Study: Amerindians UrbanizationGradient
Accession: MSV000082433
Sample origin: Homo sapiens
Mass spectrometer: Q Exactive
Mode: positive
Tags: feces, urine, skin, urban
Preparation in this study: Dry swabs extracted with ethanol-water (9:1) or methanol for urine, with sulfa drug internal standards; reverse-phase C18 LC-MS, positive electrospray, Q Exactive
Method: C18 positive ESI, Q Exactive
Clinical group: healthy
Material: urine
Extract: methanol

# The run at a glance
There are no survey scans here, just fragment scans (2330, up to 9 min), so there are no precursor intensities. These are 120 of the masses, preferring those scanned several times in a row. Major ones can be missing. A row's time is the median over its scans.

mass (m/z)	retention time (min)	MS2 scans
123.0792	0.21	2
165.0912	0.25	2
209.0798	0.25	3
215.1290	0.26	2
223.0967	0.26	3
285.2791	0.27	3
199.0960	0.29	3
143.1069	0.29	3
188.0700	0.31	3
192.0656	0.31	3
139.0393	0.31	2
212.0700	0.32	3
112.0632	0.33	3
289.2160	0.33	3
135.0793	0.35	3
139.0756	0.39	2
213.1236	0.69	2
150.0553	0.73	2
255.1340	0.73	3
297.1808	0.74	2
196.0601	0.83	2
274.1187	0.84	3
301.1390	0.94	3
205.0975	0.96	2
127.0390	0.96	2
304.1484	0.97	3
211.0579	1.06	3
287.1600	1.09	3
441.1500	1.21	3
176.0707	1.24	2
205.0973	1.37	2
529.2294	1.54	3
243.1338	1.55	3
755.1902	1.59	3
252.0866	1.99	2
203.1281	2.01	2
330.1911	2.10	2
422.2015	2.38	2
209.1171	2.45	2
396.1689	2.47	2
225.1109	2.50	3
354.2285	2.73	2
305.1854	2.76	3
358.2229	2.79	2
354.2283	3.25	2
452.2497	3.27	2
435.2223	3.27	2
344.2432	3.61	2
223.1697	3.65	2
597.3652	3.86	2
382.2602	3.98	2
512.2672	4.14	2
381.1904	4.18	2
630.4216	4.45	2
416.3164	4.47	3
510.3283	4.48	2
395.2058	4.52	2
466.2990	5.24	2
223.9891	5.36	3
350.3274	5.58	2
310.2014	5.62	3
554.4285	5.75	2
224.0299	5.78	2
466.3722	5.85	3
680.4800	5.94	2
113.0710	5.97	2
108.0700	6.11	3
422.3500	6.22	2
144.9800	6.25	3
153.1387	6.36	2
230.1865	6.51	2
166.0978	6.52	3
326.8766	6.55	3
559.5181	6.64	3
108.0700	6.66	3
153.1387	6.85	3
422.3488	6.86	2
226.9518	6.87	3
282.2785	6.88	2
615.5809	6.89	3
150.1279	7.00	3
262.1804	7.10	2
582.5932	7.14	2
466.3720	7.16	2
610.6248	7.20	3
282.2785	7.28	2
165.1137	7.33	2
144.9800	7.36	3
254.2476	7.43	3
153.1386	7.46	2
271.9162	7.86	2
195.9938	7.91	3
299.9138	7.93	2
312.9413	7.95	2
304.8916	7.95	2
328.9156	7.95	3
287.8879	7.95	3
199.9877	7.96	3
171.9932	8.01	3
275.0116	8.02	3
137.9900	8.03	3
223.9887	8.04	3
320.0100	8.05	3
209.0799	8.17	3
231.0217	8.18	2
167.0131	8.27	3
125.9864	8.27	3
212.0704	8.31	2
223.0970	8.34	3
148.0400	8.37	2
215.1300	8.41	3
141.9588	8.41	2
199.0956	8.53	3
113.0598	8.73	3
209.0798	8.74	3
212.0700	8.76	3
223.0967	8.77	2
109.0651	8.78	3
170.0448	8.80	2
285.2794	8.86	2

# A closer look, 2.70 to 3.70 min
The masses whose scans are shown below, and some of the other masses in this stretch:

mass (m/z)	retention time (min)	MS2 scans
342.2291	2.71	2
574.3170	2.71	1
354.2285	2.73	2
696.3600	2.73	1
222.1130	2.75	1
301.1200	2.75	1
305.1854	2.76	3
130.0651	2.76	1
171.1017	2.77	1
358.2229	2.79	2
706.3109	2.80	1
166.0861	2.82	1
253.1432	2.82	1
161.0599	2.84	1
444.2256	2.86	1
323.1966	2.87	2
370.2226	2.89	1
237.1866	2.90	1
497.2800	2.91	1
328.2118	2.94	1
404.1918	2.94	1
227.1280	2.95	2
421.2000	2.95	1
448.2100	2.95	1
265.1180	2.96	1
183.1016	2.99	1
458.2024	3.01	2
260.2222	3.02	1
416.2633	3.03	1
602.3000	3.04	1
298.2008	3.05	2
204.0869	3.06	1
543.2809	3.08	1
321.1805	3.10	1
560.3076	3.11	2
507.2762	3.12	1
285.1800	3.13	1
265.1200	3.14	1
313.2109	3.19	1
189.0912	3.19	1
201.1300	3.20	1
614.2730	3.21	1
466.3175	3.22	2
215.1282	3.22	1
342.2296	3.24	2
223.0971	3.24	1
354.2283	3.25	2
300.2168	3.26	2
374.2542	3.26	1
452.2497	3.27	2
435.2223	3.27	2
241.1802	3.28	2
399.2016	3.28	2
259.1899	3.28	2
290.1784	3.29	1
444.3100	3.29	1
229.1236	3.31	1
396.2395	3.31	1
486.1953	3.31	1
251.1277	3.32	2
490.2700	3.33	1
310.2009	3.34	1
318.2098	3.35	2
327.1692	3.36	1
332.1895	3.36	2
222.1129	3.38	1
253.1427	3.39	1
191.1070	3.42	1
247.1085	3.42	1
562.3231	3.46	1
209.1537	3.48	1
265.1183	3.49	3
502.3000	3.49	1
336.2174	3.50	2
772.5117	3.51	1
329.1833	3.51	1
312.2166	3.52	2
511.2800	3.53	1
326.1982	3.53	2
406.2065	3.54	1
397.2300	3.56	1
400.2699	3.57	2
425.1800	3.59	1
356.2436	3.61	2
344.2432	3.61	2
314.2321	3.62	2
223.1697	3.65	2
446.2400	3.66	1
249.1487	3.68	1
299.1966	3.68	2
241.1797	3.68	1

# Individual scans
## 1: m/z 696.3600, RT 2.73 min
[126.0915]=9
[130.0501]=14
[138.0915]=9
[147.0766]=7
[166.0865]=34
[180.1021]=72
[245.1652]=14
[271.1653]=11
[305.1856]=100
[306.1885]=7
Small ions: 147.0766 C5H11N2O3+, 138.0915 C8H12NO+, 130.0501 C5H8NO3+, 126.0915 C7H12NO+. Formula: undetermined. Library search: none.

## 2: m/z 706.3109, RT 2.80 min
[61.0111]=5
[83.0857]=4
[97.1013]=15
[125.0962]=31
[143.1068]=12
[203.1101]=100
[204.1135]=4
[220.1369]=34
Small ions: 143.1068 C8H15O2+, 125.0962 C8H13O+, 97.1013 C7H13+. Formula: undetermined. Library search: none.

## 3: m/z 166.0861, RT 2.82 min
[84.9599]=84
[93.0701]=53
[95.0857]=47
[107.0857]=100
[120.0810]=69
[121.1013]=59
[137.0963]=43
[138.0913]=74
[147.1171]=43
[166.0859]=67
Likely formula C9H11NO2 ([M+H]+, ion C9H12NO2+). Estimated probability 0.77.
Annotated peaks:
  m/z 93.0701 C7H9+ loss of C2H3NO2
  m/z 95.0857 C7H11+ loss of C2HNO2
  m/z 107.0857 C8H11+ loss of CHNO2
  m/z 120.0810 C8H10N+ loss of CH2O2
  m/z 138.0913 C8H12NO+ loss of CO
  m/z 166.0859 precursor

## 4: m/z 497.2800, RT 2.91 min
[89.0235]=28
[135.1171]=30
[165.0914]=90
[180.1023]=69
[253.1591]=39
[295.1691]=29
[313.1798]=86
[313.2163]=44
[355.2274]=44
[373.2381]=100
Small ions: 135.1171 C10H15+, 89.0235 C3H5O3+. Ranked ion formulas (unconfirmed): C24H41N4O5S+, score 0.19. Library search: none.

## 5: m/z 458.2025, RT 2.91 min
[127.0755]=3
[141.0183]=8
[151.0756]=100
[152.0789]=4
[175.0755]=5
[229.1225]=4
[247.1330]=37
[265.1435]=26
Likely formula C21H28O10 ([M+NH4]+, ion C21H32NO10+). Estimated probability 1.00.
Ranked candidates for C21H28O10 [M+NH4]+:
  0.45 gamma-CEHC glucuronide, Cc1c(OC2OC(C(=O)O)C(O)C(O)C2O)cc2c(c1C)OC(C)(CCC(=O)O)CC2
  0.55 something else
Annotated peaks:
  m/z 141.0183 C6H5O4+
  m/z 151.0756 C9H11O2+
  m/z 175.0755 C11H11O2+
  m/z 247.1330 C15H19O3+
  m/z 265.1435 C15H21O4+ loss of C6H11NO6

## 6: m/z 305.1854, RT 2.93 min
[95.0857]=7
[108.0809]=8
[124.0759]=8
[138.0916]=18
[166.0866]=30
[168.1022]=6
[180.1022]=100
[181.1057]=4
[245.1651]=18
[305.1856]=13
Ion formula C17H25N2O3+; adduct and structure open. Estimated probability 0.98.
Annotated peaks:
  m/z 95.0857 C7H11+
  m/z 108.0809 C7H10N+ loss of C10H15NO3
  m/z 124.0759 C7H10NO+ loss of C10H15NO2
  m/z 138.0916 C8H12NO+ loss of C9H13NO2
  m/z 166.0866 C9H12NO2+ loss of C8H13NO
  m/z 168.1022 C9H14NO2+ loss of C8H11NO
  m/z 180.1022 C10H14NO2+ loss of C7H11NO
  m/z 245.1651 C15H21N2O+ loss of C2H4O2
  m/z 305.1856 precursor

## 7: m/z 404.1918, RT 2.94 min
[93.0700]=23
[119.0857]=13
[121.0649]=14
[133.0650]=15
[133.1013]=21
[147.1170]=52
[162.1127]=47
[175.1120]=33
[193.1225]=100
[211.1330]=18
Ion formula C18H30NO9+; adduct and structure open. Estimated probability 0.99.
Annotated peaks:
  m/z 93.0700 C7H9+
  m/z 119.0857 C9H11+
  m/z 121.0649 C8H9O+
  m/z 133.0650 C9H9O+
  m/z 133.1013 C10H13+
  m/z 147.1170 C11H15+
  m/z 162.1127 C7H16NO3+
  m/z 175.1120 C12H15O+
  m/z 193.1225 C12H17O2+
  m/z 211.1330 C12H19O3+ loss of C6H11NO6

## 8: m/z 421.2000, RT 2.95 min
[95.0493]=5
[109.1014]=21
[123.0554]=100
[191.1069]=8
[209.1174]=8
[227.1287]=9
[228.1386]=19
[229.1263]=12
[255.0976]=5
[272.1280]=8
Tentative composition C22H25N6O3+. A better scan would help confirm this. Estimated probability 0.50.
Annotated peaks:
  m/z 95.0493 C6H7O+
  m/z 109.1014 C8H13+
  m/z 123.0554 C6H7N2O+
  m/z 191.1069 C12H15O2+
  m/z 209.1174 C12H17O3+
  m/z 227.1287 C13H15N4+ loss of C9H10N2O3
  m/z 228.1386 C15H18NO+ loss of C7H7N5O2
  m/z 272.1280 C16H18NO3+ loss of C6H7N5

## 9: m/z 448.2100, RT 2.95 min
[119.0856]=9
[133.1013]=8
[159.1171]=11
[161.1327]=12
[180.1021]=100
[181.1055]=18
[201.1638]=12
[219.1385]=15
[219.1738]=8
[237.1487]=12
Small ions: 161.1327 C12H17+, 159.1171 C12H15+, 133.1013 C10H13+, 119.0856 C9H11+. Formula: undetermined. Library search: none.

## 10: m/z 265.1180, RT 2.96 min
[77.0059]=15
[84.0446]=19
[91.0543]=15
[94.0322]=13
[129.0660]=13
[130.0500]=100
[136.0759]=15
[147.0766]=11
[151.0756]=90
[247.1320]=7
[M+H]+ of C13H16N2O4. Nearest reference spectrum Phenylacetylglutamine, c1ccccc1CC(=O)NC(CCC(N)=O)C(=O)O; the fit is partial, so an isomer is as likely.
Annotated peaks:
  m/z 84.0446 C4H6NO+ loss of C9H11NO3
  m/z 91.0543 C7H7+ loss of C6H10N2O4
  m/z 129.0660 C5H9N2O2+ loss of C8H8O2
  m/z 130.0500 C5H8NO3+ loss of C8H9NO
  m/z 136.0759 C8H10NO+ loss of C5H7NO3
  m/z 147.0766 C5H11N2O3+ loss of C8H6O

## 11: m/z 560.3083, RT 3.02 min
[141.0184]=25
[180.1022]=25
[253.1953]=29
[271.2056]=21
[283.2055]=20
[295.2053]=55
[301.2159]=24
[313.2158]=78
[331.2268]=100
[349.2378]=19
Ion formula C27H46NO11+; adduct and structure open. Estimated probability 0.92.
Annotated peaks:
  m/z 141.0184 C6H5O4+
  m/z 180.1022 C10H14NO2+
  m/z 253.1953 C19H25+
  m/z 271.2056 C19H27O+
  m/z 283.2055 C20H27O+
  m/z 295.2053 C21H27O+
  m/z 301.2159 C20H29O2+
  m/z 331.2268 C21H31O3+
  m/z 349.2378 C21H33O4+

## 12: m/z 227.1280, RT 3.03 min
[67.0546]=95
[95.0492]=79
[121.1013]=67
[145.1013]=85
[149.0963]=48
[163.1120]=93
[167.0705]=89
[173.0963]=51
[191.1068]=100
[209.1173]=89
Likely formula C12H18O4 ([M+H]+, ion C12H19O4+). Estimated probability 0.90.
Annotated peaks:
  m/z 67.0546 C5H7+ loss of C7H12O4
  m/z 95.0492 C6H7O+ loss of C6H12O3
  m/z 121.1013 C9H13+ loss of C3H6O4
  m/z 145.1013 C11H13+
  m/z 149.0963 C10H13O+ loss of C2H6O3
  m/z 163.1120 C11H15O+ loss of CH2O2 + H2O
  m/z 167.0705 C9H11O3+ loss of C3H8O
  m/z 173.0963 C12H13O+ loss of 3 H2O
  m/z 191.1068 C12H15O2+ loss of 2 H2O
  m/z 209.1173 C12H17O3+ loss of H2O

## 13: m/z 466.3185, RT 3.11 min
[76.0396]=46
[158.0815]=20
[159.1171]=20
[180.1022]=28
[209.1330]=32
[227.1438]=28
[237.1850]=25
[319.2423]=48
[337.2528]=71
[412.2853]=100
glycocholic acid, C26H43NO6, [M+H]+, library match (level 2). SMILES CC(CCC(O)=NCC(=O)O)C1CCC2C3C(O)CC4CC(O)CCC4(C)C3CC(O)C12C.
Annotated peaks:
  m/z 76.0396 C2H6NO2+
  m/z 158.0815 C7H12NO3+
  m/z 159.1171 C12H15+
  m/z 209.1330 C16H17+
  m/z 227.1438 C16H19O+
  m/z 319.2423 C24H31+
  m/z 337.2528 C24H33O+
  m/z 412.2853 C26H38NO3+ loss of 3 H2O

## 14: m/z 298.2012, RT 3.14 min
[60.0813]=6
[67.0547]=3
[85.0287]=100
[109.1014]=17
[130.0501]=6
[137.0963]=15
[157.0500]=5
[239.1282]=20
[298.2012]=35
Fragments are those of a acylcarnitine. Mass fits CAR 9:2, C16H27NO4, as [M+H]+. The chain is known only by its carbons and double bonds.
Annotated peaks:
  m/z 60.0813 C3H10N+
  m/z 85.0287 C4H5O2+
  m/z 109.1014 C8H13+ loss of C8H15NO4
  m/z 130.0501 C5H8NO3+ loss of C11H20O
  m/z 137.0963 C9H13O+ loss of C7H15NO3
  m/z 157.0500 C7H9O4+ loss of C9H19N
  m/z 239.1282 C13H19O4+ loss of C3H9N
  m/z 298.2012 precursor

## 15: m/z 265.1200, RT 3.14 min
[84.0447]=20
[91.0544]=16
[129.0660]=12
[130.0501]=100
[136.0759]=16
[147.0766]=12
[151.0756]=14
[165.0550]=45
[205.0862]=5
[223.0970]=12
Best structure, with high confidence: Phenylacetylglutamine, NC(=O)CCC(NC(=O)Cc1ccccc1)C(=O)O (C13H16N2O4, [M+H]+). Estimated probability 0.93. Likely class: Carboxylic acids and derivatives.
Ranked candidates for C13H16N2O4 [M+H]+:
  0.93 Phenylacetylglutamine, NC(=O)CCC(NC(=O)Cc1ccccc1)C(=O)O
  0.07 something else
Annotated peaks:
  m/z 84.0447 C4H6NO+ loss of C9H11NO3
  m/z 91.0544 C7H7+ benzyl/tropylium
  m/z 129.0660 C5H9N2O2+ loss of C8H8O2
  m/z 130.0501 C5H8NO3+ loss of C8H9NO
  m/z 136.0759 C8H10NO+ loss of C5H7NO3
  m/z 147.0766 C5H11N2O3+ loss of C8H6O
  m/z 151.0756 C9H11O2+ loss of C4H6N2O2
  m/z 165.0550 C9H9O3+ loss of C4H8N2O
  m/z 205.0862 C12H13O3+ loss of CH4N2O
  m/z 223.0970 C12H15O4+ loss of CH2N2

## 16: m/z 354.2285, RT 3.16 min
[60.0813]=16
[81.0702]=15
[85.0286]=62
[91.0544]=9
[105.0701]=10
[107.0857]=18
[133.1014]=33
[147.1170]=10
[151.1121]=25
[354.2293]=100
Fragments are those of a acylcarnitine. Mass fits CAR 12:3;O, C19H31NO5, as [M+H]+. Only the carbons, unsaturation and extra oxygens of the chain are known.
Annotated peaks:
  m/z 60.0813 C3H10N+
  m/z 81.0702 C6H9+
  m/z 85.0286 C4H5O2+
  m/z 91.0544 C7H7+
  m/z 105.0701 C8H9+
  m/z 107.0857 C8H11+
  m/z 133.1014 C10H13+
  m/z 147.1170 C11H15+
  m/z 151.1121 C10H15O+
  m/z 354.2293 precursor

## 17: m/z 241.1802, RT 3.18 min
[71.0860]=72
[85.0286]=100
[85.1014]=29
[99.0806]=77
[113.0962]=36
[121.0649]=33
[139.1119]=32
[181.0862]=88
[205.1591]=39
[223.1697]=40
Ion formula C14H25O3+; adduct and structure open. Estimated probability 0.98.
Annotated peaks:
  m/z 71.0860 C5H11+ loss of C9H14O3
  m/z 85.0286 C4H5O2+ loss of C10H20O
  m/z 85.1014 C6H13+ loss of C8H12O3
  m/z 99.0806 C6H11O+ loss of C8H14O2
  m/z 113.0962 C7H13O+ loss of C7H12O2
  m/z 121.0649 C8H9O+
  m/z 139.1119 C9H15O+ loss of C5H10O2
  m/z 205.1591 C14H21O+ loss of 2 H2O
  m/z 223.1697 C14H23O2+ loss of H2O

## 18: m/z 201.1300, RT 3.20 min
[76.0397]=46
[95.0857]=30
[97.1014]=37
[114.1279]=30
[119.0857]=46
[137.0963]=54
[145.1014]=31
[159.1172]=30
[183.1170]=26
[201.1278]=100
Small ions: 97.1014 C7H13+, 95.0857 C7H11+. Formula: undetermined. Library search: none.

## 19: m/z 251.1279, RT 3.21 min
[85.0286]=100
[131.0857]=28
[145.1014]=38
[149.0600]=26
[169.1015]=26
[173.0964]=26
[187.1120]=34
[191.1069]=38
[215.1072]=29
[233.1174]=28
Ion formula C14H19O4+; adduct and structure open. Estimated probability 1.00.
Annotated peaks:
  m/z 85.0286 C4H5O2+ loss of C10H14O2
  m/z 131.0857 C10H11+ loss of C4H8O4
  m/z 145.1014 C11H13+ loss of C3H6O4
  m/z 149.0600 C9H9O2+ loss of C5H10O2
  m/z 169.1015 C13H13+
  m/z 173.0964 C12H13O+ loss of C2H6O3
  m/z 187.1120 C13H15O+ loss of CH2O2 + H2O
  m/z 191.1069 C12H15O2+ loss of C2H4O2
  m/z 215.1072 C14H15O2+ loss of 2 H2O
  m/z 233.1174 C14H17O3+ loss of H2O

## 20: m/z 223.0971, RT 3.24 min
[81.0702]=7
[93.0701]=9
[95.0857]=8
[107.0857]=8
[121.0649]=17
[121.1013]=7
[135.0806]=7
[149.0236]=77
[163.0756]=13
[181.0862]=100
Likely formula C12H14O4 ([M+H]+, ion C12H15O4+). Estimated probability 0.91.
Annotated peaks:
  m/z 81.0702 C6H9+ loss of C6H6O4
  m/z 93.0701 C7H9+ loss of C5H6O4
  m/z 95.0857 C7H11+ loss of C5H4O4
  m/z 107.0857 C8H11+ loss of C4H4O4
  m/z 121.0649 C8H9O+ loss of C4H6O3
  m/z 121.1013 C9H13+ loss of C3H2O4
  m/z 135.0806 C9H11O+ loss of C3H4O3
  m/z 149.0236 C8H5O3+ loss of C4H10O
  m/z 163.0756 C10H11O2+ loss of C2H4O2
  m/z 181.0862 C10H13O3+ loss of C2H2O

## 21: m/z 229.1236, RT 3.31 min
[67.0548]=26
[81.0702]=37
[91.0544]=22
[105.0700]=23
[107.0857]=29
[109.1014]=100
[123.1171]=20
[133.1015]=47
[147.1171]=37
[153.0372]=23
Tentative composition C15H17O2+. The call may need more than this one scan. Estimated probability 0.62.
Annotated peaks:
  m/z 67.0548 C5H7+ loss of C10H10O2
  m/z 81.0702 C6H9+ loss of C9H8O2
  m/z 91.0544 C7H7+ loss of C8H10O2
  m/z 105.0700 C8H9+ loss of C7H8O2
  m/z 107.0857 C8H11+ loss of C7H6O2
  m/z 109.1014 C8H13+ loss of C7H4O2
  m/z 133.1015 C10H13+ loss of C5H4O2
  m/z 147.1171 C11H15+ loss of C4H2O2

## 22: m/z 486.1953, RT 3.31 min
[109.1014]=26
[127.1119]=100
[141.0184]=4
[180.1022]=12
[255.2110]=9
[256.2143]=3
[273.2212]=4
Small ions: 127.1119 C8H15O+, 109.1014 C8H13+. Ranked ion formulas (unconfirmed): C26H32NO6S+, score 0.37; C20H33NNaO11+, score 0.29; C22H32NO11+, score 0.12. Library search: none.

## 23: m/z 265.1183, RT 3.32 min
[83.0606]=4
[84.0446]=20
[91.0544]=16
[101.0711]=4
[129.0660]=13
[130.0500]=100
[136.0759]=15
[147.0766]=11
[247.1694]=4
Phenylacetylglutamine, C13H16N2O4, [M+H]+, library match (level 2). SMILES NC(=O)CCC(NC(=O)Cc1ccccc1)C(=O)O Regioisomers cannot be ruled out by MS2.
Annotated peaks:
  m/z 83.0606 C4H7N2+ loss of C9H10O4
  m/z 84.0446 C4H6NO+ loss of C9H11NO3
  m/z 91.0544 C7H7+ benzyl/tropylium
  m/z 101.0711 C4H9N2O+ loss of C9H8O3
  m/z 129.0660 C5H9N2O2+ loss of C8H8O2
  m/z 130.0500 C5H8NO3+ loss of C8H9NO
  m/z 136.0759 C8H10NO+ loss of C5H7NO3
  m/z 147.0766 C5H11N2O3+ loss of C8H6O

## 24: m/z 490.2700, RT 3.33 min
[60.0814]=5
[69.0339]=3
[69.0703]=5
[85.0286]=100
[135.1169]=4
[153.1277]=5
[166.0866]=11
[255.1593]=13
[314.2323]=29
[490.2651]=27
Small ions: 85.0286 C4H5O2+. Commonly read as 85.0286 (the acylcarnitine marker), though other structures fit. Ranked ion formulas (unconfirmed): C29H36N3O4+, score 0.43. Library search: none.

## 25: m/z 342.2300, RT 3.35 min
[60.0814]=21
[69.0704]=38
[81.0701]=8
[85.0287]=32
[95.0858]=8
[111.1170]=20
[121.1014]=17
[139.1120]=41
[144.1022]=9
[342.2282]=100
Ion formula C18H32NO5+; adduct and structure open. Estimated probability 0.93.
Annotated peaks:
  m/z 60.0814 C3H10N+
  m/z 69.0704 C5H9+
  m/z 81.0701 C6H9+
  m/z 85.0287 C4H5O2+
  m/z 95.0858 C7H11+
  m/z 111.1170 C8H15+
  m/z 121.1014 C9H13+
  m/z 139.1120 C9H15O+
  m/z 144.1022 C7H14NO2+ loss of C11H18O3
  m/z 342.2282 precursor

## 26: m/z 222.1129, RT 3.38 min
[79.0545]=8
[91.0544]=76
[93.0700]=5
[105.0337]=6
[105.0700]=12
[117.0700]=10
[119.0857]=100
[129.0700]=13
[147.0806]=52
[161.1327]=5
Ion formula C12H16NO3+; adduct and structure open. Estimated probability 1.00.
Annotated peaks:
  m/z 79.0545 C6H7+ loss of C6H9NO3
  m/z 91.0544 C7H7+ loss of C5H9NO3
  m/z 93.0700 C7H9+ loss of C5H7NO3
  m/z 105.0337 C7H5O+ loss of C5H11NO2
  m/z 105.0700 C8H9+ loss of C4H7NO3
  m/z 117.0700 C9H9+ loss of C3H7NO3
  m/z 119.0857 C9H11+ loss of C3H5NO3
  m/z 129.0700 C10H9+ loss of C2H7NO3
  m/z 147.0806 C10H11O+ loss of C2H5NO2

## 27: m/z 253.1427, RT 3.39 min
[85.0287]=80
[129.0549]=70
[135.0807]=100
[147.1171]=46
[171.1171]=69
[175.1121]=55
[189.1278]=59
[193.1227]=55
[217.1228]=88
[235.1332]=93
Ion formula C14H21O4+; adduct and structure open. Estimated probability 1.00.
Annotated peaks:
  m/z 85.0287 C4H5O2+ loss of C10H16O2
  m/z 129.0549 C6H9O3+ loss of C8H12O
  m/z 135.0807 C9H11O+ loss of C5H10O3
  m/z 147.1171 C11H15+ loss of C3H6O4
  m/z 171.1171 C13H15+
  m/z 175.1121 C12H15O+ loss of C2H6O3
  m/z 189.1278 C13H17O+ loss of CH2O2 + H2O
  m/z 193.1227 C12H17O2+ loss of C2H4O2
  m/z 217.1228 C14H17O2+ loss of 2 H2O
  m/z 235.1332 C14H19O3+ loss of H2O

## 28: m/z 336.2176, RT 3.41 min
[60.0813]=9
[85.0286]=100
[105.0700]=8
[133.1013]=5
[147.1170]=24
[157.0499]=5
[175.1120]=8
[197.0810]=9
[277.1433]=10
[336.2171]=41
Ion formula C19H30NO4+; adduct and structure open. Estimated probability 1.00. Likely class: Fatty Acyls.
Annotated peaks:
  m/z 60.0813 C3H10N+
  m/z 85.0286 C4H5O2+
  m/z 105.0700 C8H9+
  m/z 133.1013 C10H13+
  m/z 147.1170 C11H15+ loss of C8H15NO4
  m/z 157.0499 C7H9O4+ loss of C12H21N
  m/z 175.1120 C12H15O+ loss of C7H15NO3
  m/z 197.0810 C10H13O4+ loss of C9H17N
  m/z 277.1433 C16H21O4+ loss of C3H9N
  m/z 336.2171 precursor

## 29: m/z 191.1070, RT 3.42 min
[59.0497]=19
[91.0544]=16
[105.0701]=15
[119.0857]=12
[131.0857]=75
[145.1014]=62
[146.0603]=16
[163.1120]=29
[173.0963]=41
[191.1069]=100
Ion formula C12H15O2+; adduct and structure open. Estimated probability 1.00.
Annotated peaks:
  m/z 59.0497 C3H7O+ loss of C9H8O
  m/z 91.0544 C7H7+ loss of C5H8O2
  m/z 105.0701 C8H9+ loss of C4H6O2
  m/z 119.0857 C9H11+ loss of C3H4O2
  m/z 131.0857 C10H11+ loss of C2H4O2
  m/z 145.1014 C11H13+ loss of CH2O2
  m/z 163.1120 C11H15O+ loss of CO
  m/z 173.0963 C12H13O+ loss of H2O
  m/z 191.1069 precursor

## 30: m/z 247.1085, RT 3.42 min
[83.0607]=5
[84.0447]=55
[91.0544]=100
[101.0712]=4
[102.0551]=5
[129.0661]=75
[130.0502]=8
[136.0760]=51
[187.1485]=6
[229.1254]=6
[M+H]+, C13H14N2O3, O=C1CCC(NC(=O)Cc2ccccc2)C(=O)N1, Antineoplaston A10 [level 2].
Annotated peaks:
  m/z 83.0607 C4H7N2+ loss of C9H8O3
  m/z 84.0447 C4H6NO+ loss of C9H9NO2
  m/z 91.0544 C7H7+ benzyl/tropylium
  m/z 101.0712 C4H9N2O+ loss of C9H6O2
  m/z 129.0661 C5H9N2O2+ loss of C8H6O
  m/z 136.0760 C8H10NO+ loss of C5H5NO2

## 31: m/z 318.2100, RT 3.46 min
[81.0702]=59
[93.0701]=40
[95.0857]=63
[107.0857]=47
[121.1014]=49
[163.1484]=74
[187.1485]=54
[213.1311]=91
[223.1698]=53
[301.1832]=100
Tentative composition C16H32NO3S+. Estimated probability 0.76.
Annotated peaks:
  m/z 81.0702 C6H9+
  m/z 93.0701 C7H9+
  m/z 95.0857 C7H11+
  m/z 107.0857 C8H11+
  m/z 121.1014 C9H13+
  m/z 163.1484 C12H19+
  m/z 187.1485 C14H19+
  m/z 213.1311 C12H21OS+ loss of C4H11NO2
  m/z 223.1698 C14H23O2+
  m/z 301.1832 C16H29O3S+ loss of NH3

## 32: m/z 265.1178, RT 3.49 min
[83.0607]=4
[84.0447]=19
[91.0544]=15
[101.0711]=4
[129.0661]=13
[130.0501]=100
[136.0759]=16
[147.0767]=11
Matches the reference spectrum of Phenylacetylglutamine. Formula C13H16N2O4, ion [M+H]+, structure NC(=O)CCC(NC(=O)Cc1ccccc1)C(=O)O. Stereochemistry is not determined.
Annotated peaks:
  m/z 83.0607 C4H7N2+ loss of C9H10O4
  m/z 84.0447 C4H6NO+ loss of C9H11NO3
  m/z 91.0544 C7H7+ benzyl/tropylium
  m/z 101.0711 C4H9N2O+ loss of C9H8O3
  m/z 129.0661 C5H9N2O2+ loss of C8H8O2
  m/z 130.0501 C5H8NO3+ loss of C8H9NO
  m/z 136.0759 C8H10NO+ loss of C5H7NO3
  m/z 147.0767 C5H11N2O3+ loss of C8H6O

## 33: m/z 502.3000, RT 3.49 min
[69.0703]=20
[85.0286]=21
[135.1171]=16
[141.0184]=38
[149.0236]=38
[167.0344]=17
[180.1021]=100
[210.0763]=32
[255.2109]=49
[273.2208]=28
Tentative composition C25H44NO9+. A better scan would help confirm this. Estimated probability 0.84.
Annotated peaks:
  m/z 69.0703 C5H9+
  m/z 85.0286 C4H5O2+
  m/z 135.1171 C10H15+
  m/z 141.0184 C6H5O4+
  m/z 149.0236 C8H5O3+
  m/z 167.0344 C8H7O4+
  m/z 180.1021 C10H14NO2+
  m/z 210.0763 C10H12NO4+
  m/z 255.2109 C19H27+
  m/z 273.2208 C19H29O+

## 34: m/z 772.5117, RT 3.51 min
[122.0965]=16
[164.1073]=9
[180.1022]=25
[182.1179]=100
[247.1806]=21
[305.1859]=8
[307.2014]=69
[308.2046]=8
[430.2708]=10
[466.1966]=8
Small ions: 164.1073 C10H14NO+, 122.0965 C8H12N+. Formula: undetermined. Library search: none.

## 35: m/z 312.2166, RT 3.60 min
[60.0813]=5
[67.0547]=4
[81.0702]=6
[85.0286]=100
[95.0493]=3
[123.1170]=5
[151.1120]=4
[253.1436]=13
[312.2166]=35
Fragments are those of a acylcarnitine. Mass fits CAR 10:2, C17H29NO4, as [M+H]+. Double-bond position and branching are not determined.
Annotated peaks:
  m/z 60.0813 C3H10N+
  m/z 81.0702 C6H9+
  m/z 85.0286 C4H5O2+
  m/z 123.1170 C9H15+ loss of C8H15NO4
  m/z 151.1120 C10H15O+ loss of C7H15NO3
  m/z 253.1436 C14H21O4+ loss of C3H9N
  m/z 312.2166 precursor

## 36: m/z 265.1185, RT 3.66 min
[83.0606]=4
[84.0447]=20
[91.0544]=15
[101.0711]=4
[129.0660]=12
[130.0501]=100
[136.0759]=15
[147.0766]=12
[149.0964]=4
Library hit: Phenylacetylglutamine; C13H16N2O4; [M+H]+; NC(=O)CCC(NC(=O)Cc1ccccc1)C(=O)O.
Annotated peaks:
  m/z 83.0606 C4H7N2+ loss of C9H10O4
  m/z 84.0447 C4H6NO+ loss of C9H11NO3
  m/z 91.0544 C7H7+ benzyl/tropylium
  m/z 101.0711 C4H9N2O+ loss of C9H8O3
  m/z 129.0660 C5H9N2O2+ loss of C8H8O2
  m/z 130.0501 C5H8NO3+ loss of C8H9NO
  m/z 136.0759 C8H10NO+ loss of C5H7NO3
  m/z 147.0766 C5H11N2O3+ loss of C8H6O

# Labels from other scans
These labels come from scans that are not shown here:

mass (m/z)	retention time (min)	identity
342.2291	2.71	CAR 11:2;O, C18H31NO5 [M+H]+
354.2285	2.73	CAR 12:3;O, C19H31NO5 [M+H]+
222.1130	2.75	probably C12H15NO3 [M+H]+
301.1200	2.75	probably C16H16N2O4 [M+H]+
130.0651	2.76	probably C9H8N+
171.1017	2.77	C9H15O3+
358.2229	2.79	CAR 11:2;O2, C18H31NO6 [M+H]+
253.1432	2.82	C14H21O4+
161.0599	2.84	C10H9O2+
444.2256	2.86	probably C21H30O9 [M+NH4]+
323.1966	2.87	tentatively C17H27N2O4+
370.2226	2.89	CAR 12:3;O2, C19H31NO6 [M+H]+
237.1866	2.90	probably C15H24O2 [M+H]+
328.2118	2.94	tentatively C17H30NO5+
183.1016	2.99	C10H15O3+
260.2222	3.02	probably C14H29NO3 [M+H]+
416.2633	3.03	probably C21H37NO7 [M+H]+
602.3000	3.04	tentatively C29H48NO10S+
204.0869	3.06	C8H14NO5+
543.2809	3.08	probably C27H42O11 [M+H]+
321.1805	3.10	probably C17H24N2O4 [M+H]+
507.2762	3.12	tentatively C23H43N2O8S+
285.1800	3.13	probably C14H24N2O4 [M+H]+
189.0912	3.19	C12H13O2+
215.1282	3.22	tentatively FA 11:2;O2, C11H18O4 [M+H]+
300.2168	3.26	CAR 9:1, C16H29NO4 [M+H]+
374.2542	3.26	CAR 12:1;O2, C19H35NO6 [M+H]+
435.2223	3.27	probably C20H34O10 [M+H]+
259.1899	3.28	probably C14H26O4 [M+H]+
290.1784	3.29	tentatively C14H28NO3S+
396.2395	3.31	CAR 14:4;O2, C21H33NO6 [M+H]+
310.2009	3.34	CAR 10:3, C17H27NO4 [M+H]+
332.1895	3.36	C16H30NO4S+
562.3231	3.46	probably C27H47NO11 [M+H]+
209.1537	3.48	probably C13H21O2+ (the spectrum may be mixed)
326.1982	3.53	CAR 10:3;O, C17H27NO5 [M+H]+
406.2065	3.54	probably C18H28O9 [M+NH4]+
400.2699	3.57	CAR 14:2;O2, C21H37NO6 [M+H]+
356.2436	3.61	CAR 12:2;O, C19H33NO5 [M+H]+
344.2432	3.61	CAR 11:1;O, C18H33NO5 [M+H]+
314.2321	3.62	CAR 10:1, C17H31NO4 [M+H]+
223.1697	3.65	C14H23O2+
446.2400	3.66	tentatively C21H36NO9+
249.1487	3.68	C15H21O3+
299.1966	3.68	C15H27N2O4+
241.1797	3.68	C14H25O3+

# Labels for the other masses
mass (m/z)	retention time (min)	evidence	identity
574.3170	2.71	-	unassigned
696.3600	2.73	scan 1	unassigned
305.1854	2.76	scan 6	C17H25N2O3+
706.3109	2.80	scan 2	unassigned
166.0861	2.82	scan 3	probably C9H11NO2 [M+H]+
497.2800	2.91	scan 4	unassigned
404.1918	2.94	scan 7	C18H30NO9+
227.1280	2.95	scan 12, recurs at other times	probably C12H18O4 [M+H]+ (perhaps background, or a peak's tail)
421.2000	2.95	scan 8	tentatively C22H25N6O3+
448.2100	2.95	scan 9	unassigned
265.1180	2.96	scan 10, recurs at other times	tentatively Phenylacetylglutamine or an isomer, C13H16N2O4 [M+H]+ (perhaps background, or a peak's tail)
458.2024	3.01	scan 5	probably C21H28O10 [M+NH4]+
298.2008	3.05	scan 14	CAR 9:2, C16H27NO4 [M+H]+
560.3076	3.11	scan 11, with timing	probably [M+NH4]+ of the molecule that gives 543.2809 (C27H42O11)
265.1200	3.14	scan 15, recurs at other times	Phenylacetylglutamine, C13H16N2O4 [M+H]+ (perhaps background, or a peak's tail)
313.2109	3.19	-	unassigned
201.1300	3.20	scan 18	unassigned
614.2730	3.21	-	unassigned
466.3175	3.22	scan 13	putatively glycocholic acid, C26H43NO6 [M+H]+
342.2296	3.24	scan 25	C18H32NO5+
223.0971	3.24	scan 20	probably C12H14O4 [M+H]+
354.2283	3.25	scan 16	CAR 12:3;O, C19H31NO5 [M+H]+
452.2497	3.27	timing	probably [M+NH4]+ of the molecule that gives 435.2223 (C20H34O10)
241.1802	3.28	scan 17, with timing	probably [M+H-H2O]+ of the molecule that gives 259.1899 (C14H26O4)
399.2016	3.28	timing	probably [M+H-2H2O]+ of the molecule that gives 435.2223 (C20H34O10)
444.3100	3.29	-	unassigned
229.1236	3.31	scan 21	tentatively C15H17O2+
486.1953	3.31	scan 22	unassigned
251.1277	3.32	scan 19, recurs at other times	C14H19O4+ (perhaps background, or a peak's tail)
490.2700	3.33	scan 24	unassigned
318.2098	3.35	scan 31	tentatively C16H32NO3S+
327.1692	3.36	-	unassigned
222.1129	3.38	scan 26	C12H16NO3+
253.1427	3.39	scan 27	C14H21O4+
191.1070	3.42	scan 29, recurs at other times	C12H15O2+ (perhaps background, or a peak's tail)
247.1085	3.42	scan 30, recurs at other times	putatively Antineoplaston A10, C13H14N2O3 [M+H]+ (perhaps background, or a peak's tail)
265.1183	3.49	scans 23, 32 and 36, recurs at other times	putatively Phenylacetylglutamine, C13H16N2O4 [M+H]+ (perhaps background, or a peak's tail)
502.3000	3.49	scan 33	tentatively C25H44NO9+
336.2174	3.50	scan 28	C19H30NO4+
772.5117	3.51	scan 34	unassigned
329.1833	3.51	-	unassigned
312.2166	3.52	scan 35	CAR 10:2, C17H29NO4 [M+H]+
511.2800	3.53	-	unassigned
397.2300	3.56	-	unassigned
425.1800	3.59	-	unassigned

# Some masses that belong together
- At 3.08 min, 2 masses probably come from one molecule, C27H42O11: 543.2809 [M+H]+ and 560.3076 [M+NH4]+.
- At 3.27 min, 3 masses probably come from one molecule, C20H34O10: 435.2223 [M+H]+, 452.2497 [M+NH4]+ and 399.2016 [M+H-2H2O]+.
- At 3.28 min, 2 masses probably come from one molecule, C14H26O4: 259.1899 [M+H]+ and 241.1802 [M+H-H2O]+.